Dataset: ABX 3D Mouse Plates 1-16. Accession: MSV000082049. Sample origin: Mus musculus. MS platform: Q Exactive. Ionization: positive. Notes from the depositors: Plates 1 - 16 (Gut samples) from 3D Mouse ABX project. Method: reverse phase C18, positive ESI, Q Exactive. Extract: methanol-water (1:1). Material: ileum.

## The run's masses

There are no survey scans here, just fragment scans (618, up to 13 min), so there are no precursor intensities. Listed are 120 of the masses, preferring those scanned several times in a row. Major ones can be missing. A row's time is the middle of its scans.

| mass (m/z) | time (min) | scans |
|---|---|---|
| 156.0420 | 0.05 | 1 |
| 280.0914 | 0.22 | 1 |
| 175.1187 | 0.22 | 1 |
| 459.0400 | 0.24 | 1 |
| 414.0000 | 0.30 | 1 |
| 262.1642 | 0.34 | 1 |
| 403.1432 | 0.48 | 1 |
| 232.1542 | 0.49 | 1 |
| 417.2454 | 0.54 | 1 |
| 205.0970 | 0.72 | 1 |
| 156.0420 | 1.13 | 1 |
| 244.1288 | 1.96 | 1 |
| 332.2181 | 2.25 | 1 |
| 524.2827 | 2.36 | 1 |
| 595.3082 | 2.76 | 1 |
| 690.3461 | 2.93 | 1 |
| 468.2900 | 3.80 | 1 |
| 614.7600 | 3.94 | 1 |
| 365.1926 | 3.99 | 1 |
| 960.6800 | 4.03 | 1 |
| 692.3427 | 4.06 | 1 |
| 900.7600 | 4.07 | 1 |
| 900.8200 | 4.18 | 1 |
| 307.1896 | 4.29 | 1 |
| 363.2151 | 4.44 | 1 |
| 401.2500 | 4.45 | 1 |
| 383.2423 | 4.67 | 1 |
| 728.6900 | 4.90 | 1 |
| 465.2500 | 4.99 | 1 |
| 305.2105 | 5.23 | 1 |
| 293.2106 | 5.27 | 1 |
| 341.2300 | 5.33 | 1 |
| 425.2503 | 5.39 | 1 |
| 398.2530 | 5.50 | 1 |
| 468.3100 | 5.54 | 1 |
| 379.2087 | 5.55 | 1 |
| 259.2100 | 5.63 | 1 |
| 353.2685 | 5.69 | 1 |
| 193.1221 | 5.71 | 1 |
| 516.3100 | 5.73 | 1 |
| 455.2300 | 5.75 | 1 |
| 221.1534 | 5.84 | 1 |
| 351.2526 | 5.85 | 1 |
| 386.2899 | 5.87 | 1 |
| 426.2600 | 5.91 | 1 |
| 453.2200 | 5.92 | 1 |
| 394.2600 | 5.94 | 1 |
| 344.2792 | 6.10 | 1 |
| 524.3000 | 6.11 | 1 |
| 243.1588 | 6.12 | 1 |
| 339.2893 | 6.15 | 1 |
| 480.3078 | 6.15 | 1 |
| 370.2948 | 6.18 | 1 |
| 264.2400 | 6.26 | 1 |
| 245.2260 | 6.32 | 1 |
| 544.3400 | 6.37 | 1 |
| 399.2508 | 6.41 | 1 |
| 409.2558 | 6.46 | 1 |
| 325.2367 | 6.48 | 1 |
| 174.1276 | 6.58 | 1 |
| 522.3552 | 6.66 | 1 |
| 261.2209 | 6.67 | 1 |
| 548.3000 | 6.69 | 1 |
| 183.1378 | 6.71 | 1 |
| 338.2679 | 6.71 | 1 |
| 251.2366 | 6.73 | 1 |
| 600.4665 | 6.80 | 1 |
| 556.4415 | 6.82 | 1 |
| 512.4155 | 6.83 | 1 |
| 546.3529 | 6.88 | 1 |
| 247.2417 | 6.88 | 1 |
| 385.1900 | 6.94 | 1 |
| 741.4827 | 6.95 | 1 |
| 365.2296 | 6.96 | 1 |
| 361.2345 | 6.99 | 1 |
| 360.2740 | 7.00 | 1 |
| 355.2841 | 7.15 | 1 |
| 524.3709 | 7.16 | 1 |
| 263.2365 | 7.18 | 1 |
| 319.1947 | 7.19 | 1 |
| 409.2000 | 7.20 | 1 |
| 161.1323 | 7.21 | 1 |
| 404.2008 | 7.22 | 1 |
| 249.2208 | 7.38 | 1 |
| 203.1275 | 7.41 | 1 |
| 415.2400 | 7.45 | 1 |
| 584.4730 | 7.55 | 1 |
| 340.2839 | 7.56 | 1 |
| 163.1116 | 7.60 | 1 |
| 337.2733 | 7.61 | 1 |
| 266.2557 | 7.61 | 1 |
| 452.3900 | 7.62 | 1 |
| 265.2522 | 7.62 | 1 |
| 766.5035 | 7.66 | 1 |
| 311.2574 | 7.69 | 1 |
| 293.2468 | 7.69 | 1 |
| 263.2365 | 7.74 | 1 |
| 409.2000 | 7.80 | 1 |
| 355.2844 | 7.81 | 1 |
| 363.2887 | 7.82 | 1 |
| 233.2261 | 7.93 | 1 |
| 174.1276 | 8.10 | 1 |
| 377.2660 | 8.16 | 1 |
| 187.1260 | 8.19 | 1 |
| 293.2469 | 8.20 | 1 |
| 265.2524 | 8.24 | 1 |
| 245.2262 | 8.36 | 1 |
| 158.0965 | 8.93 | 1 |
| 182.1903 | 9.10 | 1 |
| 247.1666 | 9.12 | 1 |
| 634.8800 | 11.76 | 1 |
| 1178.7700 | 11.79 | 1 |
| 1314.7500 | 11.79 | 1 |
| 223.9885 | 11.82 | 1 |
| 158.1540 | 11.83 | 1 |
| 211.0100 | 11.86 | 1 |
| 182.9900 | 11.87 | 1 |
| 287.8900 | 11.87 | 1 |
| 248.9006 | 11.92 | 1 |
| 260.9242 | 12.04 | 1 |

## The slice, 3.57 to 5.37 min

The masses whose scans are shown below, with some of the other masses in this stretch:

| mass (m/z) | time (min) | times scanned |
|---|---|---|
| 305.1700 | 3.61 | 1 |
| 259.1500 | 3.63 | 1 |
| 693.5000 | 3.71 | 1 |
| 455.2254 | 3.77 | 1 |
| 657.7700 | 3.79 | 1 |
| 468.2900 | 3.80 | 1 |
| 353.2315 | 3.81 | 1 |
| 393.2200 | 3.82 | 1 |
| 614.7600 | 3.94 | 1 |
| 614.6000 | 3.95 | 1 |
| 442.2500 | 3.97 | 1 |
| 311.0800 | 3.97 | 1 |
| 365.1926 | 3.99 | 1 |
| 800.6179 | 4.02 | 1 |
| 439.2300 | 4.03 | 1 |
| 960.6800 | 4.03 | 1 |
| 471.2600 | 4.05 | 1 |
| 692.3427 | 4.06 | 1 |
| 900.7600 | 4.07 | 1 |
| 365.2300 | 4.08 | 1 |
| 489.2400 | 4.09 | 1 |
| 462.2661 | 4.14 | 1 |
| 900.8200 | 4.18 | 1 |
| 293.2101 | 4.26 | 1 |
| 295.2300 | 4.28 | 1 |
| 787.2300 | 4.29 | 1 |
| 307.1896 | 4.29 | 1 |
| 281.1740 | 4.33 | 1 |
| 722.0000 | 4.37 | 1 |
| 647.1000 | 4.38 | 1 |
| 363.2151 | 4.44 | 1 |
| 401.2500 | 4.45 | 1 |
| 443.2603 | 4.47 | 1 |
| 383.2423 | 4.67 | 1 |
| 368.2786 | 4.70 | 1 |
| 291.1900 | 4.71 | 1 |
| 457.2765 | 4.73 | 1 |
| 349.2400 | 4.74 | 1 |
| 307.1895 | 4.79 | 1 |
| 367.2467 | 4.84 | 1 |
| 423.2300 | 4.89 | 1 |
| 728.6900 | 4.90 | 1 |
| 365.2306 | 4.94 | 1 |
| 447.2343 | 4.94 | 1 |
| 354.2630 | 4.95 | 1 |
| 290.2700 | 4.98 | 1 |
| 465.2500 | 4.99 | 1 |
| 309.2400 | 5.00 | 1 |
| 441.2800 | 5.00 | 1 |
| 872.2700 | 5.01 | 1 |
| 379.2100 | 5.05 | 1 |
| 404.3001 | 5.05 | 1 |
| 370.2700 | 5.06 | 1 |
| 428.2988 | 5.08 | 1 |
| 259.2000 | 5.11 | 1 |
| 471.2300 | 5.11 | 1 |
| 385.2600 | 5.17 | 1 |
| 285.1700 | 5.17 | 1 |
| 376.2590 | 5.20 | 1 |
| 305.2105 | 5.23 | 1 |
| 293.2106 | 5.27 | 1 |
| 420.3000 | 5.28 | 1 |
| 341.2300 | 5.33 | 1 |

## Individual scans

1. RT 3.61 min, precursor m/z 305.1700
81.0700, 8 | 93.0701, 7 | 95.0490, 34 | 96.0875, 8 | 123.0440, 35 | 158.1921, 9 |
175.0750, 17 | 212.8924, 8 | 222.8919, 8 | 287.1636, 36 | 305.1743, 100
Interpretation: By mass alone: 95.0490 C6H7O+, 93.0701 C7H9+, 81.0700 C6H9+. No confident formula. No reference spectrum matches.

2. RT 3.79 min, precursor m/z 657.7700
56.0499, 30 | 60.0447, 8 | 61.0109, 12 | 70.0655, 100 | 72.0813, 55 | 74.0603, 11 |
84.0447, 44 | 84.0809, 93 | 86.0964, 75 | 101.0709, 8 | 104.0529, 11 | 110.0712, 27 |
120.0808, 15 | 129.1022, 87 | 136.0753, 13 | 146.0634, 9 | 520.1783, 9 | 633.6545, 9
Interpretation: By mass alone: 136.0753 C8H10NO+, 129.1022 C6H13N2O+, 120.0808 C8H10N+, 110.0712 C5H8N3+, 101.0709 C4H9N2O+, 86.0964 C5H12N+, 84.0809 C5H10N+, 84.0447 C4H6NO+, 74.0603 C3H8NO+, 72.0813 C4H10N+, 70.0655 C4H8N+, 60.0447 C2H6NO+, 56.0499 C3H6N+. Commonly read as 120.0808 (phenylalanine immonium), 110.0712 (histidine immonium), 86.0964 (leucine or isoleucine immonium), though other structures fit. No confident formula. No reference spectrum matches.

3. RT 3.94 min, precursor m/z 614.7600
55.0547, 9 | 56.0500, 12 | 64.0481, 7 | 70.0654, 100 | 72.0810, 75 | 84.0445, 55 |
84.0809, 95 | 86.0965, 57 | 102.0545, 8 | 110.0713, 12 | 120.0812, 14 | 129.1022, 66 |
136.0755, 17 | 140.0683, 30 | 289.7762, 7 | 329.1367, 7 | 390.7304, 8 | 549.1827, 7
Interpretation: By mass alone: 136.0755 C8H10NO+, 129.1022 C6H13N2O+, 120.0812 C8H10N+, 110.0713 C5H8N3+, 102.0545 C4H8NO2+, 86.0965 C5H12N+, 84.0809 C5H10N+, 84.0445 C4H6NO+, 72.0810 C4H10N+, 70.0654 C4H8N+, 56.0500 C3H6N+, 55.0547 C4H7+. Commonly read as 136.0755 (tyrosine immonium), 86.0965 (leucine or isoleucine immonium), 84.0809 (lysine or pipecolate immonium), though other structures fit. No confident formula. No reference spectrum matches.

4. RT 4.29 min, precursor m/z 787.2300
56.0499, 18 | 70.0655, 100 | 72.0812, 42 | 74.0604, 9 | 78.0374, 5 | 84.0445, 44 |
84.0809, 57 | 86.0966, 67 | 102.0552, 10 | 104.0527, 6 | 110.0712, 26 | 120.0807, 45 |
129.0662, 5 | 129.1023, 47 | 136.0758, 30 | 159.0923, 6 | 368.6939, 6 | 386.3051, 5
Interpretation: By mass alone: 136.0758 C8H10NO+, 129.1023 C6H13N2O+, 120.0807 C8H10N+, 110.0712 C5H8N3+, 102.0552 C4H8NO2+, 86.0966 C5H12N+, 84.0809 C5H10N+, 84.0445 C4H6NO+, 74.0604 C3H8NO+, 72.0812 C4H10N+, 70.0655 C4H8N+, 56.0499 C3H6N+. Commonly read as 136.0758 (tyrosine immonium), 120.0807 (phenylalanine immonium), 110.0712 (histidine immonium), though other structures fit. No confident formula. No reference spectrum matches.

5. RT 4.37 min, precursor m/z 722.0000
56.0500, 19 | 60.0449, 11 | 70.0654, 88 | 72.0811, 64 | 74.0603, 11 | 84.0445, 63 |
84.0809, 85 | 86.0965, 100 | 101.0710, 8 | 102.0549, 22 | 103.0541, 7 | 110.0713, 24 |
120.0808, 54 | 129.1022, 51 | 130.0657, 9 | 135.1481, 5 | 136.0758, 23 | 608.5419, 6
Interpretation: By mass alone: 136.0758 C8H10NO+, 130.0657 C9H8N+, 129.1022 C6H13N2O+, 120.0808 C8H10N+, 110.0713 C5H8N3+, 103.0541 C8H7+, 102.0549 C4H8NO2+, 101.0710 C4H9N2O+, 86.0965 C5H12N+, 84.0809 C5H10N+, 84.0445 C4H6NO+, 74.0603 C3H8NO+, 72.0811 C4H10N+, 70.0654 C4H8N+, 60.0449 C2H6NO+, 56.0500 C3H6N+. Commonly read as 136.0758 (tyrosine immonium), 120.0808 (phenylalanine immonium), 110.0713 (histidine immonium), though other structures fit. No confident formula. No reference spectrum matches.

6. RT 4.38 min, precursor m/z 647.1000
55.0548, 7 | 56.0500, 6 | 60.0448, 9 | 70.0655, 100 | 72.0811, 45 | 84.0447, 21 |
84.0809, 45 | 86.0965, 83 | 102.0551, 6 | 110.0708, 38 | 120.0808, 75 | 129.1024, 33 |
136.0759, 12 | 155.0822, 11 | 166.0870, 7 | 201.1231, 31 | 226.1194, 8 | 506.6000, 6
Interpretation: By mass alone: 136.0759 C8H10NO+, 129.1024 C6H13N2O+, 120.0808 C8H10N+, 110.0708 C5H8N3+, 102.0551 C4H8NO2+, 86.0965 C5H12N+, 84.0809 C5H10N+, 84.0447 C4H6NO+, 72.0811 C4H10N+, 70.0655 C4H8N+, 60.0448 C2H6NO+, 56.0500 C3H6N+, 55.0548 C4H7+. Commonly read as 120.0808 (phenylalanine immonium), 110.0708 (histidine immonium), 86.0965 (leucine or isoleucine immonium), though other structures fit. No confident formula. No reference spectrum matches.

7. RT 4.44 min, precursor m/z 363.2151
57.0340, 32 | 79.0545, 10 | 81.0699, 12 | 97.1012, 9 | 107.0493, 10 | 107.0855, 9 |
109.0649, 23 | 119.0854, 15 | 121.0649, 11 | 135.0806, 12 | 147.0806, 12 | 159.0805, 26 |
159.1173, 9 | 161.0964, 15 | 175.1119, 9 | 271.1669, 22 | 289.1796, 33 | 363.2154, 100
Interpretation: Tentative composition C21H31O5+. Confidence 0.67.
Peak formulas, by exact mass:
  m/z 363.2154 C21H31O5+ precursor
  m/z 289.1796 C18H25O3+
  m/z 175.1119 C12H15O+
  m/z 161.0964 C11H13O+
  m/z 159.1173 C12H15+
  m/z 159.0805 C11H11O+
  m/z 147.0806 C10H11O+
  m/z 135.0806 C9H11O+
  m/z 121.0649 C8H9O+
  m/z 119.0854 C9H11+
  m/z 109.0649 C7H9O+
  m/z 107.0855 C8H11+
  m/z 107.0493 C7H7O+
  m/z 97.1012 C7H13+
  m/z 81.0699 C6H9+
  m/z 79.0545 C6H7+
  m/z 57.0340 C3H5O+

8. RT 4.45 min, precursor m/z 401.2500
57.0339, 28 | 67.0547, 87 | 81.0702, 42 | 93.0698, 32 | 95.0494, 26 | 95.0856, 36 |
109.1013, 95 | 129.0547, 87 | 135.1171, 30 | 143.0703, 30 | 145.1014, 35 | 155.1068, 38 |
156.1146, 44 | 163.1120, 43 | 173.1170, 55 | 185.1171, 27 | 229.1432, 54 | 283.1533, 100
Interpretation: By mass alone: 173.1170 C9H17O3+, 163.1120 C11H15O+, 155.1068 C9H15O2+, 145.1014 C11H13+, 143.0703 C7H11O3+, 135.1171 C10H15+, 129.0547 C6H9O3+, 109.1013 C8H13+, 95.0856 C7H11+, 95.0494 C6H7O+, 93.0698 C7H9+, 81.0702 C6H9+, 67.0547 C5H7+, 57.0339 C3H5O+. Candidate ion formulas, none certain: C19H38NaO7+, score 0.14. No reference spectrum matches.

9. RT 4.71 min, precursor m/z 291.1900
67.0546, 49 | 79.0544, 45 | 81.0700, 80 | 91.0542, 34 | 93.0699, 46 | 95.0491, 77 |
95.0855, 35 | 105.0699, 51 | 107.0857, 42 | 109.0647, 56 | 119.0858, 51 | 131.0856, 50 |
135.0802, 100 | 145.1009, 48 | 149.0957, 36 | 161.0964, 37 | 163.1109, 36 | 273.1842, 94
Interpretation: By mass alone: 145.1009 C11H13+, 131.0856 C10H11+, 119.0858 C9H11+, 107.0857 C8H11+, 105.0699 C8H9+, 95.0855 C7H11+, 93.0699 C7H9+, 91.0542 C7H7+, 81.0700 C6H9+, 79.0544 C6H7+, 67.0546 C5H7+. Commonly read as 91.0542 (benzyl or tropylium), though other structures fit. No confident formula. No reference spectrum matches.

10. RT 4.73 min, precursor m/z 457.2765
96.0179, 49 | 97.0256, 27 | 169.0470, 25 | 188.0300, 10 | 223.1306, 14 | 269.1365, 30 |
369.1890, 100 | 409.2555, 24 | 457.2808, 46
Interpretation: Candidate ion formulas, none certain: C22H42NaO8+, score 0.47. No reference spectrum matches.

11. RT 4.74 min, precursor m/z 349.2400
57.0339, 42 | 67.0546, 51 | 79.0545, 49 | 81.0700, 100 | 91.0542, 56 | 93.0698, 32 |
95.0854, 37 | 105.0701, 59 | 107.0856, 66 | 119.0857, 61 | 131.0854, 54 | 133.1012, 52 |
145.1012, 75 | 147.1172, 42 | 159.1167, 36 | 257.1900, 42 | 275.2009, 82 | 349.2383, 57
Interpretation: By mass alone: 159.1167 C12H15+, 147.1172 C11H15+, 145.1012 C11H13+, 133.1012 C10H13+, 131.0854 C10H11+, 119.0857 C9H11+, 107.0856 C8H11+, 105.0701 C8H9+, 95.0854 C7H11+, 93.0698 C7H9+, 91.0542 C7H7+, 81.0700 C6H9+, 79.0545 C6H7+, 67.0546 C5H7+, 57.0339 C3H5O+. Commonly read as 91.0542 (benzyl or tropylium), though other structures fit. No confident formula. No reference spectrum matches.

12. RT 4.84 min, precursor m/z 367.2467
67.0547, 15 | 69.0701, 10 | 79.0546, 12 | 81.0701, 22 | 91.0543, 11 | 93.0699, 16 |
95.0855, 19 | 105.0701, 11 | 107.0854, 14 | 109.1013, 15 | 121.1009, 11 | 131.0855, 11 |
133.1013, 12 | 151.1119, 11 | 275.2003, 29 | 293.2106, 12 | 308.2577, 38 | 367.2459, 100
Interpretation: Tentative composition C21H35O5+. Confidence 0.69.
Peak formulas, by exact mass:
  m/z 367.2459 C21H35O5+ precursor
  m/z 293.2106 C18H29O3+
  m/z 275.2003 C18H27O2+
  m/z 151.1119 C10H15O+
  m/z 133.1013 C10H13+
  m/z 131.0855 C10H11+
  m/z 121.1009 C9H13+
  m/z 109.1013 C8H13+
  m/z 107.0854 C8H11+
  m/z 105.0701 C8H9+
  m/z 95.0855 C7H11+
  m/z 93.0699 C7H9+
  m/z 91.0543 C7H7+
  m/z 81.0701 C6H9+
  m/z 79.0546 C6H7+
  m/z 69.0701 C5H9+
  m/z 67.0547 C5H7+

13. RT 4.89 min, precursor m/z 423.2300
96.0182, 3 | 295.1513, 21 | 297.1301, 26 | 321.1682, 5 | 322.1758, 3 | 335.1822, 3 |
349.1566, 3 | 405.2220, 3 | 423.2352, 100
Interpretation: Candidate ion formulas, none certain: C22H35N2O4S+, score 0.15. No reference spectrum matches.

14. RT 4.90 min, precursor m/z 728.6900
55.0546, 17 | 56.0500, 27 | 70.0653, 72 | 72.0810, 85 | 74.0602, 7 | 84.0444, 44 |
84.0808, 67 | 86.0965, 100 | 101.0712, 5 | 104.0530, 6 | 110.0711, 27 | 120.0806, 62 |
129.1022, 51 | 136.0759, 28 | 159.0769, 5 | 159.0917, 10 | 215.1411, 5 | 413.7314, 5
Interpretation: By mass alone: 136.0759 C8H10NO+, 120.0806 C8H10N+, 86.0965 C5H12N+, 84.0808 C5H10N+, 84.0444 C4H6NO+, 74.0602 C3H8NO+, 72.0810 C4H10N+, 70.0653 C4H8N+, 56.0500 C3H6N+, 55.0546 C4H7+. Commonly read as 136.0759 (tyrosine immonium), 120.0806 (phenylalanine immonium), 86.0965 (leucine or isoleucine immonium), though other structures fit. Candidate ion formulas, none certain: C48H90NO3+, score 0.87. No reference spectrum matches.

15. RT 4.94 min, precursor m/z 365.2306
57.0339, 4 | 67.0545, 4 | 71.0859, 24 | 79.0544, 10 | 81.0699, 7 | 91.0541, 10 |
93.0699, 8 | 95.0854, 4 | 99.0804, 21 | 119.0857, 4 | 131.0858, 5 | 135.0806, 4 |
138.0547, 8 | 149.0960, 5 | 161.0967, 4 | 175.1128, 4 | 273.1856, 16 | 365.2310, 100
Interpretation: By mass alone: 149.0960 C10H13O+, 138.0547 C7H8NO2+, 135.0806 C9H11O+, 131.0858 C10H11+, 119.0857 C9H11+, 99.0804 C6H11O+, 95.0854 C7H11+, 93.0699 C7H9+, 91.0541 C7H7+, 81.0699 C6H9+, 79.0544 C6H7+, 71.0859 C5H11+, 67.0545 C5H7+, 57.0339 C3H5O+. Commonly read as 91.0541 (benzyl or tropylium), though other structures fit. Candidate ion formulas, none certain: C21H33O5+, score 0.15. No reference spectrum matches. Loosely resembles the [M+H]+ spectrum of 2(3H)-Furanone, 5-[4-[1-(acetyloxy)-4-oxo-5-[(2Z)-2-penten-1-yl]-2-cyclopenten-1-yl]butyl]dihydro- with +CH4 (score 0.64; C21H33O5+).

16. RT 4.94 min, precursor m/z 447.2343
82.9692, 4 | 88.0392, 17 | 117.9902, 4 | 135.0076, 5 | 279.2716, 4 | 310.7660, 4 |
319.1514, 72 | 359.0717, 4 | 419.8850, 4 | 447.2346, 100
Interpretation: Tentative composition C23H36NaO7+. Confidence 0.81.
Peak formulas, by exact mass:
  m/z 447.2346 C23H36NaO7+ precursor
  m/z 319.1514 C16H24NaO5+

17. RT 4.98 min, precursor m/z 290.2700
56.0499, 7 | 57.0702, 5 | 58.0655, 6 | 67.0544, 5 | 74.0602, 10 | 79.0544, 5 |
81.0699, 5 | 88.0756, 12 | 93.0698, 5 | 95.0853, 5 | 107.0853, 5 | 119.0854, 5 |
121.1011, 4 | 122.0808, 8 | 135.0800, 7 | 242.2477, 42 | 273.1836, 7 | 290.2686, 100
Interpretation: Tentative composition C16H36NO3+. A better scan would help confirm this. Confidence 0.52.
Peak formulas, by exact mass:
  m/z 290.2686 C16H36NO3+ precursor
  m/z 242.2477 C15H32NO+
  m/z 122.0808 C4H12NO3+
  m/z 121.1011 C9H13+
  m/z 119.0854 C9H11+
  m/z 107.0853 C8H11+
  m/z 95.0853 C7H11+
  m/z 93.0698 C7H9+
  m/z 88.0756 C4H10NO+
  m/z 81.0699 C6H9+
  m/z 79.0544 C6H7+
  m/z 74.0602 C3H8NO+
  m/z 67.0544 C5H7+
  m/z 58.0655 C3H8N+
  m/z 57.0702 C4H9+
  m/z 56.0499 C3H6N+

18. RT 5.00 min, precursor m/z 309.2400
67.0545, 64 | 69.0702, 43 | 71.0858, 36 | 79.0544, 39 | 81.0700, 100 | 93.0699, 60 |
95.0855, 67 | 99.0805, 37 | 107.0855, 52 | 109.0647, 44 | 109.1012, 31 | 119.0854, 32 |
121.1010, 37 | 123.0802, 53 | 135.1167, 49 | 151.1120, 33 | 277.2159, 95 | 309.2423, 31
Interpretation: By mass alone: 109.1012 C8H13+, 109.0647 C7H9O+, 107.0855 C8H11+, 99.0805 C6H11O+, 95.0855 C7H11+, 93.0699 C7H9+, 81.0700 C6H9+, 79.0544 C6H7+, 71.0858 C5H11+, 69.0702 C5H9+, 67.0545 C5H7+. No confident formula. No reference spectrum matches.

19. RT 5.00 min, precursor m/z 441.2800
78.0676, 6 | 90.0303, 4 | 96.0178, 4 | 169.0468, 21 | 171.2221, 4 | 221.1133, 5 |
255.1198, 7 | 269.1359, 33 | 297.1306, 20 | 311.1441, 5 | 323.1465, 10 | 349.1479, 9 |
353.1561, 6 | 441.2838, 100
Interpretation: Tentative composition C20H43NO7P+. The selected precursor is its M+1 isotope peak.

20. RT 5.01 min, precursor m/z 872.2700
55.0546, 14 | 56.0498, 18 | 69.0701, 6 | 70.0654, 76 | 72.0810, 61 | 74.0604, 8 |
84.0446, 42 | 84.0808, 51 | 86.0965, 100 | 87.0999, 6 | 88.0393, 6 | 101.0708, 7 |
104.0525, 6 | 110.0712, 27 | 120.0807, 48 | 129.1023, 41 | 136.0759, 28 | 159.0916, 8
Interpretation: By mass alone: 159.0916 C10H11N2+, 136.0759 C8H10NO+, 129.1023 C6H13N2O+, 120.0807 C8H10N+, 110.0712 C5H8N3+, 101.0708 C4H9N2O+, 88.0393 C3H6NO2+, 86.0965 C5H12N+, 84.0808 C5H10N+, 84.0446 C4H6NO+, 74.0604 C3H8NO+, 72.0810 C4H10N+, 70.0654 C4H8N+, 69.0701 C5H9+, 56.0498 C3H6N+, 55.0546 C4H7+. Commonly read as 136.0759 (tyrosine immonium), 120.0807 (phenylalanine immonium), 110.0712 (histidine immonium), though other structures fit. No confident formula. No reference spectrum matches.

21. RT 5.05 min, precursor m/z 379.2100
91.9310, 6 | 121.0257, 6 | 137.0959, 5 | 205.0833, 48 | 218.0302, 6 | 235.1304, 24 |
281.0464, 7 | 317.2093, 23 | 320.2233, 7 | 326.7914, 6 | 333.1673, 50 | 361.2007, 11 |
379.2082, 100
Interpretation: Likely formula C19H32O6 ([M+Na]+, ion C19H32NaO6+). Confidence 0.73.
Peak formulas, by exact mass:
  m/z 379.2082 C19H32NaO6+ precursor
  m/z 333.1673 C17H26NaO5+
  m/z 317.2093 C18H30NaO3+
  m/z 235.1304 C12H20NaO3+
  m/z 205.0833 C10H14NaO3+
  m/z 137.0959 C9H13O+
  m/z 121.0257 C5H6NaO2+

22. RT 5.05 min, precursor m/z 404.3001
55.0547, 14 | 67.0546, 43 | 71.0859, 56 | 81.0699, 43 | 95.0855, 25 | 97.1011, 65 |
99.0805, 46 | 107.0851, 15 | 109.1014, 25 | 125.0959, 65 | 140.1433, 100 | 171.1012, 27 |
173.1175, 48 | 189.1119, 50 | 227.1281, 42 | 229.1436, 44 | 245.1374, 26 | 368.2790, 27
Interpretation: Tentative composition C21H42NO6+. Confidence 0.75.
Peak formulas, by exact mass:
  m/z 368.2790 C21H38NO4+
  m/z 245.1374 C12H21O5+
  m/z 229.1436 C12H21O4+
  m/z 189.1119 C9H17O4+
  m/z 173.1175 C9H17O3+
  m/z 171.1012 C9H15O3+
  m/z 140.1433 C9H18N+
  m/z 125.0959 C8H13O+
  m/z 109.1014 C8H13+
  m/z 107.0851 C8H11+
  m/z 99.0805 C6H11O+
  m/z 97.1011 C7H13+
  m/z 95.0855 C7H11+
  m/z 81.0699 C6H9+
  m/z 71.0859 C5H11+
  m/z 67.0546 C5H7+
  m/z 55.0547 C4H7+

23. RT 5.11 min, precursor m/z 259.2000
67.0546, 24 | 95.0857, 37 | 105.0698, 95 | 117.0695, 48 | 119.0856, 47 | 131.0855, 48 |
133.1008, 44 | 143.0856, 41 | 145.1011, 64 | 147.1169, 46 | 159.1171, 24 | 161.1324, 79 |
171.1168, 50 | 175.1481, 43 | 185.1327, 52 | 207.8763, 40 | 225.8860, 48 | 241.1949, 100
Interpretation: By mass alone: 95.0857 C7H11+, 67.0546 C5H7+. No confident formula. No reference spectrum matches.

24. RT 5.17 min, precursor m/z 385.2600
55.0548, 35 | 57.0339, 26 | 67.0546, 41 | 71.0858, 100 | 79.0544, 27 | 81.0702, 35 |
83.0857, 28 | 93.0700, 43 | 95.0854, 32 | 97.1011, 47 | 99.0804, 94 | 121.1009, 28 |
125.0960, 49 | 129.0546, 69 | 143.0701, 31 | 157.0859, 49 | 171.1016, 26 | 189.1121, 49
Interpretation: Tentative composition C21H37O6+. Confidence 0.89.
Peak formulas, by exact mass:
  m/z 189.1121 C9H17O4+
  m/z 171.1016 C9H15O3+
  m/z 157.0859 C8H13O3+
  m/z 143.0701 C7H11O3+
  m/z 129.0546 C6H9O3+
  m/z 125.0960 C8H13O+
  m/z 121.1009 C9H13+
  m/z 99.0804 C6H11O+
  m/z 97.1011 C7H13+
  m/z 95.0854 C7H11+
  m/z 93.0700 C7H9+
  m/z 83.0857 C6H11+
  m/z 81.0702 C6H9+
  m/z 79.0544 C6H7+
  m/z 71.0858 C5H11+
  m/z 67.0546 C5H7+
  m/z 57.0339 C3H5O+
  m/z 55.0548 C4H7+

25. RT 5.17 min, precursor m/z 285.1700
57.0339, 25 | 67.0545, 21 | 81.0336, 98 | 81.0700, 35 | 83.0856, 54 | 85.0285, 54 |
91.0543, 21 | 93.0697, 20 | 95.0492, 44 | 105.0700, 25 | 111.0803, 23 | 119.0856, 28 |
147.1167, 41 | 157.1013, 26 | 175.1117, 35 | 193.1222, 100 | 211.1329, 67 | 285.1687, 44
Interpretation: Likely formula C15H24O5 ([M+H]+, ion C15H25O5+). Confidence 0.73. Likely class: Fatty Acyls.
Candidates for C15H24O5 [M+H]+, with the chance of each:
  O=C(CCCCCCCc1ccco1)OCC(O)CO (in silico) (0.11)
  CCC=CCC1C(=O)CCC1CC(=O)OCC(O)CO (0.10)
  not listed (0.79)
Peak formulas, by exact mass:
  m/z 285.1687 C15H25O5+ precursor
  m/z 211.1329 C12H19O3+
  m/z 193.1222 C12H17O2+
  m/z 175.1117 C12H15O+
  m/z 157.1013 C12H13+
  m/z 147.1167 C11H15+
  m/z 119.0856 C9H11+
  m/z 111.0803 C7H11O+
  m/z 105.0700 C8H9+
  m/z 95.0492 C6H7O+
  m/z 93.0697 C7H9+
  m/z 91.0543 C7H7+
  m/z 85.0285 C4H5O2+
  m/z 83.0856 C6H11+
  m/z 81.0700 C6H9+
  m/z 81.0336 C5H5O+
  m/z 67.0545 C5H7+
  m/z 57.0339 C3H5O+

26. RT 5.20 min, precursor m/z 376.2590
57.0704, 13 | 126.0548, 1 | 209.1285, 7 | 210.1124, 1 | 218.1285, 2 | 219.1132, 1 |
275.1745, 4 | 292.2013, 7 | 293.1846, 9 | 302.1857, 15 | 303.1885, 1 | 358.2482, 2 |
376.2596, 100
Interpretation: Likely CC(C)(C)C(=O)Nc1cc(NC(=O)C(C)(C)C)cc(NC(=O)C(C)(C)C)c1 (C21H33N3O3, [M+H]+). Confidence 0.76. Likely class: Benzene and substituted derivatives.
Candidates for C21H33N3O3 [M+H]+, with the chance of each:
  CC(C)(C)C(=O)Nc1cc(NC(=O)C(C)(C)C)cc(NC(=O)C(C)(C)C)c1 (0.76)
  not listed (0.24)
Peak formulas, by exact mass:
  m/z 376.2596 C21H34N3O3+ precursor
  m/z 358.2482 C21H32N3O2+
  m/z 302.1857 C17H24N3O2+
  m/z 292.2013 C16H26N3O2+ (piece *Nc1cc(NC(=O)C(C)(C)C)cc(NC(=O)C(C)(C)C)c1)
  m/z 275.1745 C16H23N2O2+ (piece *c1cc(NC(=O)C(C)(C)C)cc(NC(=O)C(C)(C)C)c1)
  m/z 219.1132 C12H15N2O2+
  m/z 218.1285 C12H16N3O+
  m/z 210.1124 C11H16NO3+
  m/z 209.1285 C11H17N2O2+
  m/z 126.0548 C6H8NO2+
  m/z 57.0704 C4H9+ (piece *C(C)(C)C)

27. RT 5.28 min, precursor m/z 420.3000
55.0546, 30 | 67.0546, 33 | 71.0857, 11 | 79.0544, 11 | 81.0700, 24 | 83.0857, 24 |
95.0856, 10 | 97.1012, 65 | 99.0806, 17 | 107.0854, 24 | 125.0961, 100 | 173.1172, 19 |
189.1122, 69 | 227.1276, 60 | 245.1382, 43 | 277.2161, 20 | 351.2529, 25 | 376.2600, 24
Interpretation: By mass alone: 173.1172 C9H17O3+, 125.0961 C8H13O+, 107.0854 C8H11+, 99.0806 C6H11O+, 97.1012 C7H13+, 95.0856 C7H11+, 83.0857 C6H11+, 81.0700 C6H9+, 79.0544 C6H7+, 71.0857 C5H11+, 67.0546 C5H7+, 55.0546 C4H7+. No confident formula. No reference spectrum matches.

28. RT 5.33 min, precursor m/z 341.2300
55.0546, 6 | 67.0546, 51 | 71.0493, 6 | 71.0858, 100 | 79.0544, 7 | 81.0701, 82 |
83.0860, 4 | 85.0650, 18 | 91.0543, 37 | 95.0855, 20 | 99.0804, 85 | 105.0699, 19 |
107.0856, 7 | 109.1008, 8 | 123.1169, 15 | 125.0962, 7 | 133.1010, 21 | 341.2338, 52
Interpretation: By mass alone: 133.1010 C10H13+, 125.0962 C8H13O+, 123.1169 C9H15+, 109.1008 C8H13+, 107.0856 C8H11+, 105.0699 C8H9+, 99.0804 C6H11O+, 95.0855 C7H11+, 91.0543 C7H7+, 85.0650 C5H9O+, 81.0701 C6H9+, 79.0544 C6H7+, 71.0858 C5H11+, 71.0493 C4H7O+, 67.0546 C5H7+, 55.0546 C4H7+. Commonly read as 91.0543 (benzyl or tropylium), though other structures fit. No confident formula. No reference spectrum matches.

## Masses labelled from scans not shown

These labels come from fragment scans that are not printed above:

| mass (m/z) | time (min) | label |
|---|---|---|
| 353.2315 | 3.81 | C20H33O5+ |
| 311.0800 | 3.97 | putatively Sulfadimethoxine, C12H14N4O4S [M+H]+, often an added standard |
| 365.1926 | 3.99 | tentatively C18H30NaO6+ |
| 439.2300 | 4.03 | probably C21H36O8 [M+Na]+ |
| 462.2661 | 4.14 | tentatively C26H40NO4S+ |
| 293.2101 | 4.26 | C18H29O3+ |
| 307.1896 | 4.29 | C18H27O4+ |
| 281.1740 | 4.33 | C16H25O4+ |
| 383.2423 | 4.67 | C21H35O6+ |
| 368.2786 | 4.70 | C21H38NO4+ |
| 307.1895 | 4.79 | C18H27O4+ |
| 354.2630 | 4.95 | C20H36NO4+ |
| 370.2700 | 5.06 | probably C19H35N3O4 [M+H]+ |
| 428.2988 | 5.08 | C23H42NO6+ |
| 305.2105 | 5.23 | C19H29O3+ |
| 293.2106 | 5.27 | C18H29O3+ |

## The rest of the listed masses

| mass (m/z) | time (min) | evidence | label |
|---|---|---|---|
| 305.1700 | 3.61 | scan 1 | no label |
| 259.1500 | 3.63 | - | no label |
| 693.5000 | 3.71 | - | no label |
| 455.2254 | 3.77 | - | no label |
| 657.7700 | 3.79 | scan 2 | no label |
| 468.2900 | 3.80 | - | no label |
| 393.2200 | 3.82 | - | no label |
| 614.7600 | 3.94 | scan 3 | no label |
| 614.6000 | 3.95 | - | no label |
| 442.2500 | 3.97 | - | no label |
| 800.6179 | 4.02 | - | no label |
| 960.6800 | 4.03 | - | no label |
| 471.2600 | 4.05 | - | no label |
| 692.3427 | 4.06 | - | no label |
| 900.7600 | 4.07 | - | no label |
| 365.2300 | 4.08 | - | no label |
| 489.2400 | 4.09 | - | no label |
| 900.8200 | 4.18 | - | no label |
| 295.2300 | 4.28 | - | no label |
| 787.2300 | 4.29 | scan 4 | no label |
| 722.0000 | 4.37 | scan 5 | no label |
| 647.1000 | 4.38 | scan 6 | no label |
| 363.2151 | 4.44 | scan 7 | tentatively C21H31O5+ |
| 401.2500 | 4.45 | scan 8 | no label |
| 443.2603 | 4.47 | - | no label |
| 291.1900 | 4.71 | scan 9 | no label |
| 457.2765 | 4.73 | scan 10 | no label |
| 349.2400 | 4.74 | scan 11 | no label |
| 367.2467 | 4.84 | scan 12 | tentatively C21H35O5+ |
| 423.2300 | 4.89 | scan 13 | no label |
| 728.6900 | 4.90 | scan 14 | no label |
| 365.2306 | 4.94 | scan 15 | no label |
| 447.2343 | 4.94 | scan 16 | tentatively C23H36NaO7+ |
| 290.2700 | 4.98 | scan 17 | tentatively C16H36NO3+ |
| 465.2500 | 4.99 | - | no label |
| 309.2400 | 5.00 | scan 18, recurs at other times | no label (perhaps background, or a peak's tail) |
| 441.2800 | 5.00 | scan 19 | perhaps an isotope peak of C20H43NO7P+ |
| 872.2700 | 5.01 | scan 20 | no label |
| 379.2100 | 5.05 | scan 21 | probably C19H32O6 [M+Na]+ |
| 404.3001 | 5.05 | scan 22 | tentatively C21H42NO6+ |
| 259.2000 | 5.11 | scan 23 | no label |
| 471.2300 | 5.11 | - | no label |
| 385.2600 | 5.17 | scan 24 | tentatively C21H37O6+ |
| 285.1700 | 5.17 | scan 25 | probably C15H24O5 [M+H]+ |
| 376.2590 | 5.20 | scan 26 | likely CC(C)(C)C(=O)Nc1cc(NC(=O)C(C)(C)C)cc(NC(=O)C(C)(C)C)c1, C21H33N3O3 [M+H]+, usually a lab contaminant |
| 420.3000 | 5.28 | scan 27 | no label |
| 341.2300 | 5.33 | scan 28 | no label |